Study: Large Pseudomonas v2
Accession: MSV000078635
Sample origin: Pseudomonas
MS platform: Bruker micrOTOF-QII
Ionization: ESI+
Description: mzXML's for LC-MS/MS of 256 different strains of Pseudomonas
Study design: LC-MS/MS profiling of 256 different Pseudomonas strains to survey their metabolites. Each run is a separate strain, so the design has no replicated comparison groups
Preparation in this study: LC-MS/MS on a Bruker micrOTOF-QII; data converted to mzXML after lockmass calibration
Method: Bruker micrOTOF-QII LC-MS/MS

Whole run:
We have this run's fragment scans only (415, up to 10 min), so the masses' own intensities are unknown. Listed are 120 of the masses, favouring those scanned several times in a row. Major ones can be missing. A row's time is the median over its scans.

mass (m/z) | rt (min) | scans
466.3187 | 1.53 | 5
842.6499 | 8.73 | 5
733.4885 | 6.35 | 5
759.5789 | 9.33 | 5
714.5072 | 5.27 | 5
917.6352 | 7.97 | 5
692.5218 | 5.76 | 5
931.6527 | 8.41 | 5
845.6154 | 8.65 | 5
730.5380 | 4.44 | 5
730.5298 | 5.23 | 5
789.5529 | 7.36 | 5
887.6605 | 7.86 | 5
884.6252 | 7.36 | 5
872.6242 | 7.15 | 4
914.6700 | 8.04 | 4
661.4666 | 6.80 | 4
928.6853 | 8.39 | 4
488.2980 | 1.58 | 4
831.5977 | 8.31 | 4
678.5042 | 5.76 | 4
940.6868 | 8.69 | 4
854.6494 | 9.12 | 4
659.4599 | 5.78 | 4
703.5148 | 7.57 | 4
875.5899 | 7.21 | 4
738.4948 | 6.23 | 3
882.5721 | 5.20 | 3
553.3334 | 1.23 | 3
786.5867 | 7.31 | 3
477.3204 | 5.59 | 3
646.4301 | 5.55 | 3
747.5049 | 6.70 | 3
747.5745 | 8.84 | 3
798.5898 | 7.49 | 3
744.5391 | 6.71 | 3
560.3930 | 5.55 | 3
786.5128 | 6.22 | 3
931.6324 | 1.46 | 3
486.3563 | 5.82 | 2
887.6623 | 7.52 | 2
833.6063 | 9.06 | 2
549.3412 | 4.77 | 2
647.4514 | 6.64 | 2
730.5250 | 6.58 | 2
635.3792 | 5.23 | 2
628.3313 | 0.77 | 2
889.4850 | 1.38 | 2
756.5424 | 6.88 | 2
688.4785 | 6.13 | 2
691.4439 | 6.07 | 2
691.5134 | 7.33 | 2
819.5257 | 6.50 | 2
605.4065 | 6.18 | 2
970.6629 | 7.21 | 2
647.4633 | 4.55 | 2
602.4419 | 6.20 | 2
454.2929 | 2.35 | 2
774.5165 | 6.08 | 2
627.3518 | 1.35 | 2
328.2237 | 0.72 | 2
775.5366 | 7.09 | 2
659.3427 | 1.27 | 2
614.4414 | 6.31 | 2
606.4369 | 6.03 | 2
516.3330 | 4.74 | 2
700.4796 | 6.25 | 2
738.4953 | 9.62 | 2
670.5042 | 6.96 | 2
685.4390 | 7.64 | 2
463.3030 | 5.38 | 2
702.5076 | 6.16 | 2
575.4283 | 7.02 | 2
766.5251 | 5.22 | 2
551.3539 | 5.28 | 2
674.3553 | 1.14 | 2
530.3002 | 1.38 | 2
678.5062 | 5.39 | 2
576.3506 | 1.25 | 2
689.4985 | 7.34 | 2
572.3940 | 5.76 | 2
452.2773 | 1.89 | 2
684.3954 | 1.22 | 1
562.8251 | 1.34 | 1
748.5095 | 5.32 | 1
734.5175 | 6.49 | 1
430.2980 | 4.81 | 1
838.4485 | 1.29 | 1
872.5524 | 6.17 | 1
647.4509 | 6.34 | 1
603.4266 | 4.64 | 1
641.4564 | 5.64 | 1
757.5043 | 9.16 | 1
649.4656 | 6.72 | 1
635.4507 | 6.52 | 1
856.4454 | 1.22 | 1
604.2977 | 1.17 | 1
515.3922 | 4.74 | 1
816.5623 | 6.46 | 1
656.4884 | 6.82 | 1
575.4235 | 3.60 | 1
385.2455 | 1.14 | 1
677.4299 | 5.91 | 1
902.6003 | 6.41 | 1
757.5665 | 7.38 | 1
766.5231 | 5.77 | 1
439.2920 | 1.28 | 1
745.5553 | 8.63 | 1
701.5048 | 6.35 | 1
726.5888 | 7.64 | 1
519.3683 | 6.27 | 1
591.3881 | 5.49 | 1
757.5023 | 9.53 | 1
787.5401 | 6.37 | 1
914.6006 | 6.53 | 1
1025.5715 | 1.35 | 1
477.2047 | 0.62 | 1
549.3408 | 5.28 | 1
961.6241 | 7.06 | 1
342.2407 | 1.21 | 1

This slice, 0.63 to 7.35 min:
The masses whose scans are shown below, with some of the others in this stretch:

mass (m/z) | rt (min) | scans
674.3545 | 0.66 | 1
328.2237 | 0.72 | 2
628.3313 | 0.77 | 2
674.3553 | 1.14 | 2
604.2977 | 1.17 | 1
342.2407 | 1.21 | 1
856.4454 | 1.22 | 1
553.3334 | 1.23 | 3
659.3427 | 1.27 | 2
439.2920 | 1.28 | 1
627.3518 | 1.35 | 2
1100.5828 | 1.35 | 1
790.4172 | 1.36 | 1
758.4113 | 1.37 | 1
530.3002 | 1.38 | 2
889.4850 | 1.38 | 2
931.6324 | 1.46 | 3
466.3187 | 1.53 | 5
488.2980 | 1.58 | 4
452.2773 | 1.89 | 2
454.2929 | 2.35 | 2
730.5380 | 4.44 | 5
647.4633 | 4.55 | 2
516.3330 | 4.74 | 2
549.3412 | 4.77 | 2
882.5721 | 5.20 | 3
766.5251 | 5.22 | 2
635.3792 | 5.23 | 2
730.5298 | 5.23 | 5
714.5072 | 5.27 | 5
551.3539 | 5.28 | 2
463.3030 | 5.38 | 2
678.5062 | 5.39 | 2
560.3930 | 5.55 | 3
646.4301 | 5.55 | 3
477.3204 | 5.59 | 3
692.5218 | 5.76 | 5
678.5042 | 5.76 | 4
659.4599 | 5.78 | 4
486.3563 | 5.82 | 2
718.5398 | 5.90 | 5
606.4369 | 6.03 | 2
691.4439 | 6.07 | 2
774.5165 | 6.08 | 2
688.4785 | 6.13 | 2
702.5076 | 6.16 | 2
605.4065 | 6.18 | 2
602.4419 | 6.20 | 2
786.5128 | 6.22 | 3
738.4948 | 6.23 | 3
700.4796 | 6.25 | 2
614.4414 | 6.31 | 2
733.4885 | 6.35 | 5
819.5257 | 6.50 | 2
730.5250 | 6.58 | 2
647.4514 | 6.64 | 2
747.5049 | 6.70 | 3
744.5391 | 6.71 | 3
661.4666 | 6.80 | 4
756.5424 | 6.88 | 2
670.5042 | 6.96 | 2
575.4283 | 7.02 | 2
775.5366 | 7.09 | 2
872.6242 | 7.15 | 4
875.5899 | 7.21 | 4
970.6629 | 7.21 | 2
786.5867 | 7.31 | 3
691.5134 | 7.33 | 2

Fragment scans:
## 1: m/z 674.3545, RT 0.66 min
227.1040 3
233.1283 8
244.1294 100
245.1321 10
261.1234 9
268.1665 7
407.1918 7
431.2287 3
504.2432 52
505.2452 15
Tentatively CC(N)C(=O)NC(C(=O)N1CCCC1C(=O)NC(Cc1ccc(O)cc1)C(=O)N1CCCC1C(=O)NC(CCC(N)=O)C(=O)O)C(C)C or a related isomer (C32H47N7O9, [M+H]+). Confidence 0.52.
Fragment ions:
- 407.1918: C19H27N4O6+
- 261.1234: C14H17N2O3+
- 244.1294: C10H18N3O4+
- 233.1283: C13H17N2O2+
Structure candidates for C32H47N7O9 [M+H]+, most likely first:
- CC(N)C(=O)NC(C(=O)N1CCCC1C(=O)NC(Cc1ccc(O)cc1)C(=O)N1CCCC1C(=O)NC(CCC(N)=O)C(=O)O)C(C)C 0.31
- not listed 0.69

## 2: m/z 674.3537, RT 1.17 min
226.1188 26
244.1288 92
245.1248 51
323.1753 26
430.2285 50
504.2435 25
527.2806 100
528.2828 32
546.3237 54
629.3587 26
Likely formula C32H47N7O9 ([M+H]+, ion C32H48N7O9+). This scan alone may not settle the call. Confidence 0.93.
Fragment ions:
- 430.2285: C18H32N5O7+
- 323.1753: C20H23N2O2+
- 245.1248: C9H17N4O4+
- 244.1288: C10H18N3O4+
- 226.1188: C10H16N3O3+
Structure candidates for C32H47N7O9 [M+H]+, most likely first:
- CC(N)C(=O)NC(C(=O)N1CCCC1C(=O)NC(Cc1ccc(O)cc1)C(=O)N1CCCC1C(=O)NC(CCC(N)=O)C(=O)O)C(C)C 0.46
- not listed 0.54

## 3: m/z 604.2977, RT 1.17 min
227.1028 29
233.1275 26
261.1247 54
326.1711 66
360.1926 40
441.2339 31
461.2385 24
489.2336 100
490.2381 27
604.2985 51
Likely beta-casochemotide-1, CC(C)C(NC(=O)C1CCCN1C(=O)C(N)Cc1ccc(O)cc1)C(=O)NC(CCC(=O)O)C(=O)N1CCCC1C(=O)O or a close isomer (C29H41N5O9, [M+H]+). Confidence 0.73.
Fragment ions:
- 604.2985: C29H42N5O9+ precursor
- 489.2336: C24H33N4O7+ (C5H9NO2 lost)
- 461.2385: C23H33N4O6+ (C6H9NO3 lost)
- 441.2339: C20H33N4O7+ (C9H9NO2 lost)
- 360.1926: C19H26N3O4+
- 326.1711: C15H24N3O5+
- 227.1028: C10H15N2O4+

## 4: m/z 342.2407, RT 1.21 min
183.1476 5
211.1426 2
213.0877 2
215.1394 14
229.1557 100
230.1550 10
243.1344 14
The ion is C17H32N3O4+.

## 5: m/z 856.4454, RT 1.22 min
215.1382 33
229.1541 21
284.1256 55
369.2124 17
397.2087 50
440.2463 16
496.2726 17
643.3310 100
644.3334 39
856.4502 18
Likely formula C37H61N9O14 ([M+H]+, ion C37H62N9O14+). Confidence 0.78.
Fragment ions:
- 856.4502: C37H62N9O14+ precursor
- 496.2726: C18H38N7O9+
- 440.2463: C15H34N7O8+
- 284.1256: C13H14N7O+
- 229.1541: C11H21N2O3+
- 215.1382: C10H19N2O3+
Structure candidates for C37H61N9O14 [M+H]+, most likely first:
- CCC(C)C(NC(=O)C(CCC(=O)O)NC(=O)CNC(=O)C1CCCN1C(=O)C(NC(=O)C(N)CC(N)=O)C(C)C)C(=O)NC(C(=O)NC(CCC(=O)O)C(=O)O)C(C)C (in silico) 0.07
- CC(C)CC(NC(=O)C(CCC(=O)O)NC(=O)CNC(=O)C1CCCN1C(=O)C(NC(=O)C(N)CC(N)=O)C(C)C)C(=O)NC(C(=O)NC(CCC(=O)O)C(=O)O)C(C)C (in silico) 0.04
- not listed 0.89

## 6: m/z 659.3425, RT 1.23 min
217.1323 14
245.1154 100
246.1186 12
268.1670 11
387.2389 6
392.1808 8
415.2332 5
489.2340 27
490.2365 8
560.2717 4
Likely CC(NC(=O)C(N)C(C)C)C(=O)N1CCCC1C(=O)NC(Cc1ccccc1)C(=O)N1CCCC1C(=O)NC(CCC(=O)O)C(=O)O or a close isomer (C32H46N6O9, [M+H]+). Confidence 0.80.
Fragment ions:
- 560.2717: C27H38N5O8+ (C5H9NO lost)
- 489.2340: C24H33N4O7+ (C8H14N2O2 lost)
- 392.1808: C19H26N3O6+
- 268.1670: C15H24O4+•
- 245.1154: C11H13N6O+
- 217.1323: C11H15N5+•

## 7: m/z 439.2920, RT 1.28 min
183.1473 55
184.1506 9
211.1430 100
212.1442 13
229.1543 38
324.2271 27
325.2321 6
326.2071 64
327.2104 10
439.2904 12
Likely formula C22H38N4O5 ([M+H]+, ion C22H39N4O5+).

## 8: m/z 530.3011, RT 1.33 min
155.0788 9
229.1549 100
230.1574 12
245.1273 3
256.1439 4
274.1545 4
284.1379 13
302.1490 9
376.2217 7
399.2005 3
Tentatively CCC(C)C(NC(=O)C1CCCN1C(=O)CNC(=O)C1CCCN1C(=O)C(N)Cc1ccccc1)C(=O)O or a related isomer (C27H39N5O6, [M+H]+). Confidence 0.52.
Fragment ions:
- 302.1490: C16H20N3O3+
- 274.1545: C15H20N3O2+
- 256.1439: C15H18N3O+
- 229.1549: C11H21N2O3+
Structure candidates for C27H39N5O6 [M+H]+, most likely first:
- CCC(C)C(NC(=O)C1CCCN1C(=O)CNC(=O)C1CCCN1C(=O)C(N)Cc1ccccc1)C(=O)O 0.36
- CC(C)CC(NC(=O)C1CCCN1C(=O)CNC(=O)C1CCCN1C(=O)C(N)Cc1ccccc1)C(=O)O (in silico) 0.08
- CCC(C)C(NC(=O)C1CCCN1C(=O)C(Cc1ccccc1)NC(=O)C1CCCN1C(=O)CN)C(=O)O 0.04
- not listed 0.52

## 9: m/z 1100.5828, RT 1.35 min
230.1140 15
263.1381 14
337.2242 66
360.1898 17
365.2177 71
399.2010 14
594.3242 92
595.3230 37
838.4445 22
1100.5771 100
The ion is C55H78N11O13+. Confidence 0.98. Likely class: Carboxylic acids and derivatives.
Fragment ions:
- 1100.5771: C55H78N11O13+ precursor
- 360.1898: C15H22N9O2+
- 337.2242: C17H29N4O3+

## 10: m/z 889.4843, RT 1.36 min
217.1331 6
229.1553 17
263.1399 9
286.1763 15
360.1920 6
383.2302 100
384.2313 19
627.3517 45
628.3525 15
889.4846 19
Tentatively CCC(C)C(NC(=O)C1CCCN1C(=O)CNC(=O)C1CCCN1C(=O)C(Cc1ccccc1)NC(=O)C1CCCN1C(=O)C(Cc1ccc(O)cc1)NC(=O)C(N)C(C)C)C(=O)O or a related isomer (C46H64N8O10, [M+H]+). Confidence 0.51. Likely class: Carboxylic acids and derivatives.
Fragment ions:
- 889.4846: C46H65N8O10+ precursor
- 383.2302: C19H27N8O+
- 360.1920: C19H26N3O4+
- 286.1763: C13H24N3O4+
- 263.1399: C14H19N2O3+
- 229.1553: C11H21N2O3+
- 217.1331: C13H17N2O+
Structure candidates for C46H64N8O10 [M+H]+, most likely first:
- CCC(C)C(NC(=O)C1CCCN1C(=O)CNC(=O)C1CCCN1C(=O)C(Cc1ccccc1)NC(=O)C1CCCN1C(=O)C(Cc1ccc(O)cc1)NC(=O)C(N)C(C)C)C(=O)O 0.38
- not listed 0.62

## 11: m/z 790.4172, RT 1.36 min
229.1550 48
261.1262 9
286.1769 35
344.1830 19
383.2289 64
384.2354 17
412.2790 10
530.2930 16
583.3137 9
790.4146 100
Tentatively CCC(C)C(NC(=O)C1CCCN1C(=O)CNC(=O)C1CCCN1C(=O)C(Cc1ccccc1)NC(=O)C1CCCN1C(=O)C(N)Cc1ccc(O)cc1)C(=O)O or a related isomer (C41H55N7O9, [M+H]+). Confidence 0.57.
Fragment ions:
- 790.4146: C41H56N7O9+ precursor
- 583.3137: C31H43N4O7+
- 530.2930: C22H40N7O8+
- 384.2354: C16H30N7O4+
- 383.2289: C18H31N4O5+
- 344.1830: C16H22N7O2+
- 261.1262: C17H15N3+•
- 229.1550: C11H21N2O3+

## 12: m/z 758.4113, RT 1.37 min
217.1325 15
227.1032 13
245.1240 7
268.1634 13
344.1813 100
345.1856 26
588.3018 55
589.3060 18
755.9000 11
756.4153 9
Likely formula C37H55N7O10 ([M+H]+, ion C37H56N7O10+). Confidence 0.85. Likely class: Carboxylic acids and derivatives.
Fragment ions:
- 588.3018: C29H42N5O8+ (C8H14N2O2 lost)
- 344.1813: C15H26N3O6+
- 245.1240: C9H17N4O4+
- 217.1325: C11H15N5+•
Structure candidates for C37H55N7O10 [M+H]+, most likely first:
- CC(NC(=O)C(N)C(C)C)C(=O)N1CCCC1C(=O)NC(Cc1ccccc1)C(=O)N1CCCC1C(=O)NC(CCC(=O)O)C(=O)NC(C(=O)O)C(C)C (in silico) 0.22
- not listed 0.78

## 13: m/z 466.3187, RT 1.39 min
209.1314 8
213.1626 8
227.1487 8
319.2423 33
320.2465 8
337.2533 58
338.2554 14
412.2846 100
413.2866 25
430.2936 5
Tentatively glycocholic acid, CC(CCC(=O)NCC(=O)O)C1CCC2C3C(O)CC4CC(O)CCC4(C)C3CC(O)C12C (C26H43NO6, [M+H]+). Confidence 0.57.
Fragment ions:
- 412.2846: C26H38NO3+ (3 H2O lost)
- 337.2533: C24H33O+
- 319.2423: C24H31+
Structure candidates for C26H43NO6 [M+H]+, most likely first:
- glycocholic acid, CC(CCC(=O)NCC(=O)O)C1CCC2C3C(O)CC4CC(O)CCC4(C)C3CC(O)C12C 0.57
- CC(CCC(=O)NCC(=O)O)C1CCC2C3(O)CCC4CC(O)CCC4(C)C3CC(O)C12C 0.06
- not listed 0.37

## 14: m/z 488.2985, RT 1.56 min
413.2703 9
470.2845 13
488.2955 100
The ion is C26H43NNaO6+.

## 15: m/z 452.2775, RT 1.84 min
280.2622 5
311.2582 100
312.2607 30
The ion is C21H43NO7P+. Confidence 0.99.
Fragment ions:
- 311.2582: C19H35O3+ (C2H8NO4P lost)

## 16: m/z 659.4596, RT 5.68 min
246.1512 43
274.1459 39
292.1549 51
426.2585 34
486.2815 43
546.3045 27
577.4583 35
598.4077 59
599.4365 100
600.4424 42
Tentative composition C36H64N2NaO7+. This scan alone may not settle the call. Confidence 0.73.
Fragment ions:
- 598.4077: C34H57NNaO6+ (C2H7NO lost)
- 577.4583: C34H61N2O5+ (C2H3NaO2 lost)
- 486.2815: C26H41NNaO6+ (C10H23NO lost)
- 292.1549: C16H22NO4+
- 274.1459: C19H18N2+•

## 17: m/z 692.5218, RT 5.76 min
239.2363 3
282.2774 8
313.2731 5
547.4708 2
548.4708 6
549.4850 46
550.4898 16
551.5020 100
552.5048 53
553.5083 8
The ion is C37H75NO8P+.

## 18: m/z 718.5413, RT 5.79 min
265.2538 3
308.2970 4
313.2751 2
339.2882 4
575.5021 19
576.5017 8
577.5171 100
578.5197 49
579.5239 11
The ion is C39H77NO8P+.

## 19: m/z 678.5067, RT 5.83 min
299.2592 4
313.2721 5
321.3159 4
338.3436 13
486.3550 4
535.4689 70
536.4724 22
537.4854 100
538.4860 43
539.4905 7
The ion is C36H73NO8P+.

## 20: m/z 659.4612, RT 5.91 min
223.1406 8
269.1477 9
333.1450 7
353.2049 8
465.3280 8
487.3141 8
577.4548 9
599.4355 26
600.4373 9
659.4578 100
Likely formula C36H64N2O7 ([M+Na]+, ion C36H64N2NaO7+). Confidence 0.88.
Fragment ions:
- 659.4578: C36H64N2NaO7+ precursor
- 577.4548: C32H62N2NaO5+ (C4H2O2 lost)
- 487.3141: C26H44N2NaO5+ (C10H20O2 lost)
- 353.2049: C16H30N2NaO5+
- 333.1450: C17H21N2O5+
- 269.1477: C11H22N2NaO4+

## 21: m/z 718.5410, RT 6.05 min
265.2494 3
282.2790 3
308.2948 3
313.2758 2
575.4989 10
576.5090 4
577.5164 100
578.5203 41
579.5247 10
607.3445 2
The ion is C39H77NO8P+.

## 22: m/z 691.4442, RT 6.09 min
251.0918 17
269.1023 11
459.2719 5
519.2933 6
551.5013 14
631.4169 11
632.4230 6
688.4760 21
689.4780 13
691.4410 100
Tentative composition C37H64NaO10+.

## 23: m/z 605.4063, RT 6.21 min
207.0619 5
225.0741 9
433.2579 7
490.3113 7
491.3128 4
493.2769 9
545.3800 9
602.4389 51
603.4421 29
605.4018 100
Tentative composition C33H58NaO8+.

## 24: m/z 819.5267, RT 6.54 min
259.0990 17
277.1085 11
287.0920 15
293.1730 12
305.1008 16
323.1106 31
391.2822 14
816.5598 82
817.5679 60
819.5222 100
Tentative composition C44H76NaO12+. This scan alone may not settle the call.

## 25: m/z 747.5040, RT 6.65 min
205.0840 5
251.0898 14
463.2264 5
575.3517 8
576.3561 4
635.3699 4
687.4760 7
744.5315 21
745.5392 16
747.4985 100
Tentative composition C41H72NaO10+.

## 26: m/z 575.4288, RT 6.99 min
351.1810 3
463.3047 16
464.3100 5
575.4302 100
Likely formula C33H60O6 ([M+Na]+, ion C33H60NaO6+).

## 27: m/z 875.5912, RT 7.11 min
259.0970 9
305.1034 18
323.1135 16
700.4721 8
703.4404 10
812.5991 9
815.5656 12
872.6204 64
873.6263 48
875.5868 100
Tentative composition C48H84NaO12+.

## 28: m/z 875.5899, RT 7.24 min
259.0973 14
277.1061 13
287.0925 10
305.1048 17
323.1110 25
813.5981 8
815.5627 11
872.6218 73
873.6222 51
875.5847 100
Tentative composition C48H84NaO12+.

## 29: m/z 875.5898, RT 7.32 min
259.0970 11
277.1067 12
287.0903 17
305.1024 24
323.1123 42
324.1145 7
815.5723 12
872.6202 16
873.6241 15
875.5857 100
Tentative composition C48H84NaO12+. Confidence 0.57.
Fragment ions:
- 875.5857: C48H84NaO12+ precursor
- 323.1123: C16H19O7+
- 305.1024: C16H17O6+
- 277.1067: C15H17O5+
- 259.0970: C15H15O4+

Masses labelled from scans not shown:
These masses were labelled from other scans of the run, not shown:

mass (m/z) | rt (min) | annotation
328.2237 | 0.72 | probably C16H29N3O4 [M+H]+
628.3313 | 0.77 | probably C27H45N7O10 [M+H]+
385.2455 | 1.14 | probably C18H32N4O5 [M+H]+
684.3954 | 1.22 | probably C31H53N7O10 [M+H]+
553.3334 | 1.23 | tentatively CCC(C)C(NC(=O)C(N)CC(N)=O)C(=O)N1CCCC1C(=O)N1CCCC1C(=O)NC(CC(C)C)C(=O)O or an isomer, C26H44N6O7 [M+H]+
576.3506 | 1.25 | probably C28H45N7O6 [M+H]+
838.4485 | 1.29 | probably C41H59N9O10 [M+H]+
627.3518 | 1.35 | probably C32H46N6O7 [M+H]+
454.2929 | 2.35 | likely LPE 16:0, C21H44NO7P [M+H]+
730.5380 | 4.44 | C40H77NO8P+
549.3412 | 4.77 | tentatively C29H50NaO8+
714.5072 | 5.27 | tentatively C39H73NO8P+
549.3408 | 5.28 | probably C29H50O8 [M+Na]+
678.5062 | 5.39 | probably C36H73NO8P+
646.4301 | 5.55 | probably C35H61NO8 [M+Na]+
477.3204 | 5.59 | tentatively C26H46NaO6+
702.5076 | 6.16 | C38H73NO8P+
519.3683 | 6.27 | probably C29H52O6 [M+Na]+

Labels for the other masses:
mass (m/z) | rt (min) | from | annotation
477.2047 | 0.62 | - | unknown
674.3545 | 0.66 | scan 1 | tentatively CC(N)C(=O)NC(C(=O)N1CCCC1C(=O)NC(Cc1ccc(O)cc1)C(=O)N1CCCC1C(=O)NC(CCC(N)=O)C(=O)O)C(C)C or an isomer, C32H47N7O9 [M+H]+
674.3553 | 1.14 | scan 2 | probably C32H47N7O9 [M+H]+
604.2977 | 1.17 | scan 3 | likely beta-casochemotide-1 or an isomer, C29H41N5O9 [M+H]+
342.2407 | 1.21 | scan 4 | probably C17H32N3O4+
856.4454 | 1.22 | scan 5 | probably C37H61N9O14 [M+H]+
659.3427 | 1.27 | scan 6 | likely CC(NC(=O)C(N)C(C)C)C(=O)N1CCCC1C(=O)NC(Cc1ccccc1)C(=O)N1CCCC1C(=O)NC(CCC(=O)O)C(=O)O or an isomer, C32H46N6O9 [M+H]+
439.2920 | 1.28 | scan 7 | probably C22H38N4O5 [M+H]+
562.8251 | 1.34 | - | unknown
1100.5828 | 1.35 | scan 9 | C55H78N11O13+
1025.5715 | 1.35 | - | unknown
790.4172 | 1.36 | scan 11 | tentatively CCC(C)C(NC(=O)C1CCCN1C(=O)CNC(=O)C1CCCN1C(=O)C(Cc1ccccc1)NC(=O)C1CCCN1C(=O)C(N)Cc1ccc(O)cc1)C(=O)O or an isomer, C41H55N7O9 [M+H]+
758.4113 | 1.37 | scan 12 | probably C37H55N7O10 [M+H]+
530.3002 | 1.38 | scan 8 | tentatively CCC(C)C(NC(=O)C1CCCN1C(=O)CNC(=O)C1CCCN1C(=O)C(N)Cc1ccccc1)C(=O)O or an isomer, C27H39N5O6 [M+H]+
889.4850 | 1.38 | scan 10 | tentatively CCC(C)C(NC(=O)C1CCCN1C(=O)CNC(=O)C1CCCN1C(=O)C(Cc1ccccc1)NC(=O)C1CCCN1C(=O)C(Cc1ccc(O)cc1)NC(=O)C(N)C(C)C)C(=O)O or an isomer, C46H64N8O10 [M+H]+
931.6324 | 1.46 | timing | probably [2M+H]+ of the molecule that gives 466.3187 (tentatively glycocholic acid)
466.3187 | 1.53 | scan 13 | tentatively glycocholic acid, C26H43NO6 [M+H]+
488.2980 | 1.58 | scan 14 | probably C26H43NNaO6+
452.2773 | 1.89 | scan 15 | C21H43NO7P+
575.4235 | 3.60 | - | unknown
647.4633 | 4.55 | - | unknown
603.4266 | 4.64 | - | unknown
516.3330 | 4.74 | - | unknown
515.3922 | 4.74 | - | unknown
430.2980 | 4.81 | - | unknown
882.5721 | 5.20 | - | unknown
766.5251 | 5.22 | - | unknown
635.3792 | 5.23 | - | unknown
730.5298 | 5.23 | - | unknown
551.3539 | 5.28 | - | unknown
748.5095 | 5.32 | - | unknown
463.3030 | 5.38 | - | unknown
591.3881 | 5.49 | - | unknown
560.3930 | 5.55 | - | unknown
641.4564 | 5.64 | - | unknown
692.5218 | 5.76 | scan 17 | probably C37H75NO8P+
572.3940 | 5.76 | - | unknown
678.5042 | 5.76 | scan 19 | probably C36H73NO8P+
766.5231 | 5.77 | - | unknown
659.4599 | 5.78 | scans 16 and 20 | probably C36H64N2O7 [M+Na]+
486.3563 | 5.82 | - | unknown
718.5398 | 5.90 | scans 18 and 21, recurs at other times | probably C39H77NO8P+ (perhaps background, or a peak's tail)
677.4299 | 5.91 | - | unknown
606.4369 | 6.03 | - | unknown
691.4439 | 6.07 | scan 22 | tentatively C37H64NaO10+
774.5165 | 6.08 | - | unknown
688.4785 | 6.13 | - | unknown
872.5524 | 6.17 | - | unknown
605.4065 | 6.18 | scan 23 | tentatively C33H58NaO8+
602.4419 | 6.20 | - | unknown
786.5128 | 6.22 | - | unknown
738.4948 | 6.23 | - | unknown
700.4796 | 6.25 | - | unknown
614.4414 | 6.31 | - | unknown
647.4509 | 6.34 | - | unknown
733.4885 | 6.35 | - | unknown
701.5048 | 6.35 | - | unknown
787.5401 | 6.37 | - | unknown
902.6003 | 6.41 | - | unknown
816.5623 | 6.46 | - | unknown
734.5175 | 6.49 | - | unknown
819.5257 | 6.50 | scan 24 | tentatively C44H76NaO12+
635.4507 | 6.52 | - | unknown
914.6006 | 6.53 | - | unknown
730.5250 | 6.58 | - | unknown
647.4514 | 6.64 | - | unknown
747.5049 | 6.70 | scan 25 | tentatively C41H72NaO10+
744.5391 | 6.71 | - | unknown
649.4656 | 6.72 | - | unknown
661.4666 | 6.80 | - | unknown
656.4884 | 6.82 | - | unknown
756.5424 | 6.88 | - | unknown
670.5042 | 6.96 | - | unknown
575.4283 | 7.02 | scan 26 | probably C33H60O6 [M+Na]+
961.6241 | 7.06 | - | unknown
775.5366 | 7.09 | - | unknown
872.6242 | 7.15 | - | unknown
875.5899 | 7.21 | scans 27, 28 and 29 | tentatively C48H84NaO12+
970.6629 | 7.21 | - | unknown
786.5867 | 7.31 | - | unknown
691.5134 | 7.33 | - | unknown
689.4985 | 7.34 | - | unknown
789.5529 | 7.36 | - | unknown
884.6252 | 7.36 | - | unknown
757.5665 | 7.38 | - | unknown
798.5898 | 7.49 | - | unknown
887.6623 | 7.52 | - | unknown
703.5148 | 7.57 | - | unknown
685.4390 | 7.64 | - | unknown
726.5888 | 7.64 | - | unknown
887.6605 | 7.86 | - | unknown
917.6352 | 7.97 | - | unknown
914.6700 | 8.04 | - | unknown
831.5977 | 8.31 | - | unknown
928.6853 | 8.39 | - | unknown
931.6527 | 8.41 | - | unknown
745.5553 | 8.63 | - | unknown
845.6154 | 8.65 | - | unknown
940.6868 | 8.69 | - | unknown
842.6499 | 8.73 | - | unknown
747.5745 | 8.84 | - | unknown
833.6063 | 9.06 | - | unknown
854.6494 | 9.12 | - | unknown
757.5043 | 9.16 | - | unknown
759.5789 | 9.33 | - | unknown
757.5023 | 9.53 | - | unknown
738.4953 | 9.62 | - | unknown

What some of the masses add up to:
- At 1.53 min, 2 masses probably come from one molecule, tentatively glycocholic acid (C26H43NO6): 466.3187 [M+H]+ and 931.6324 [2M+H]+.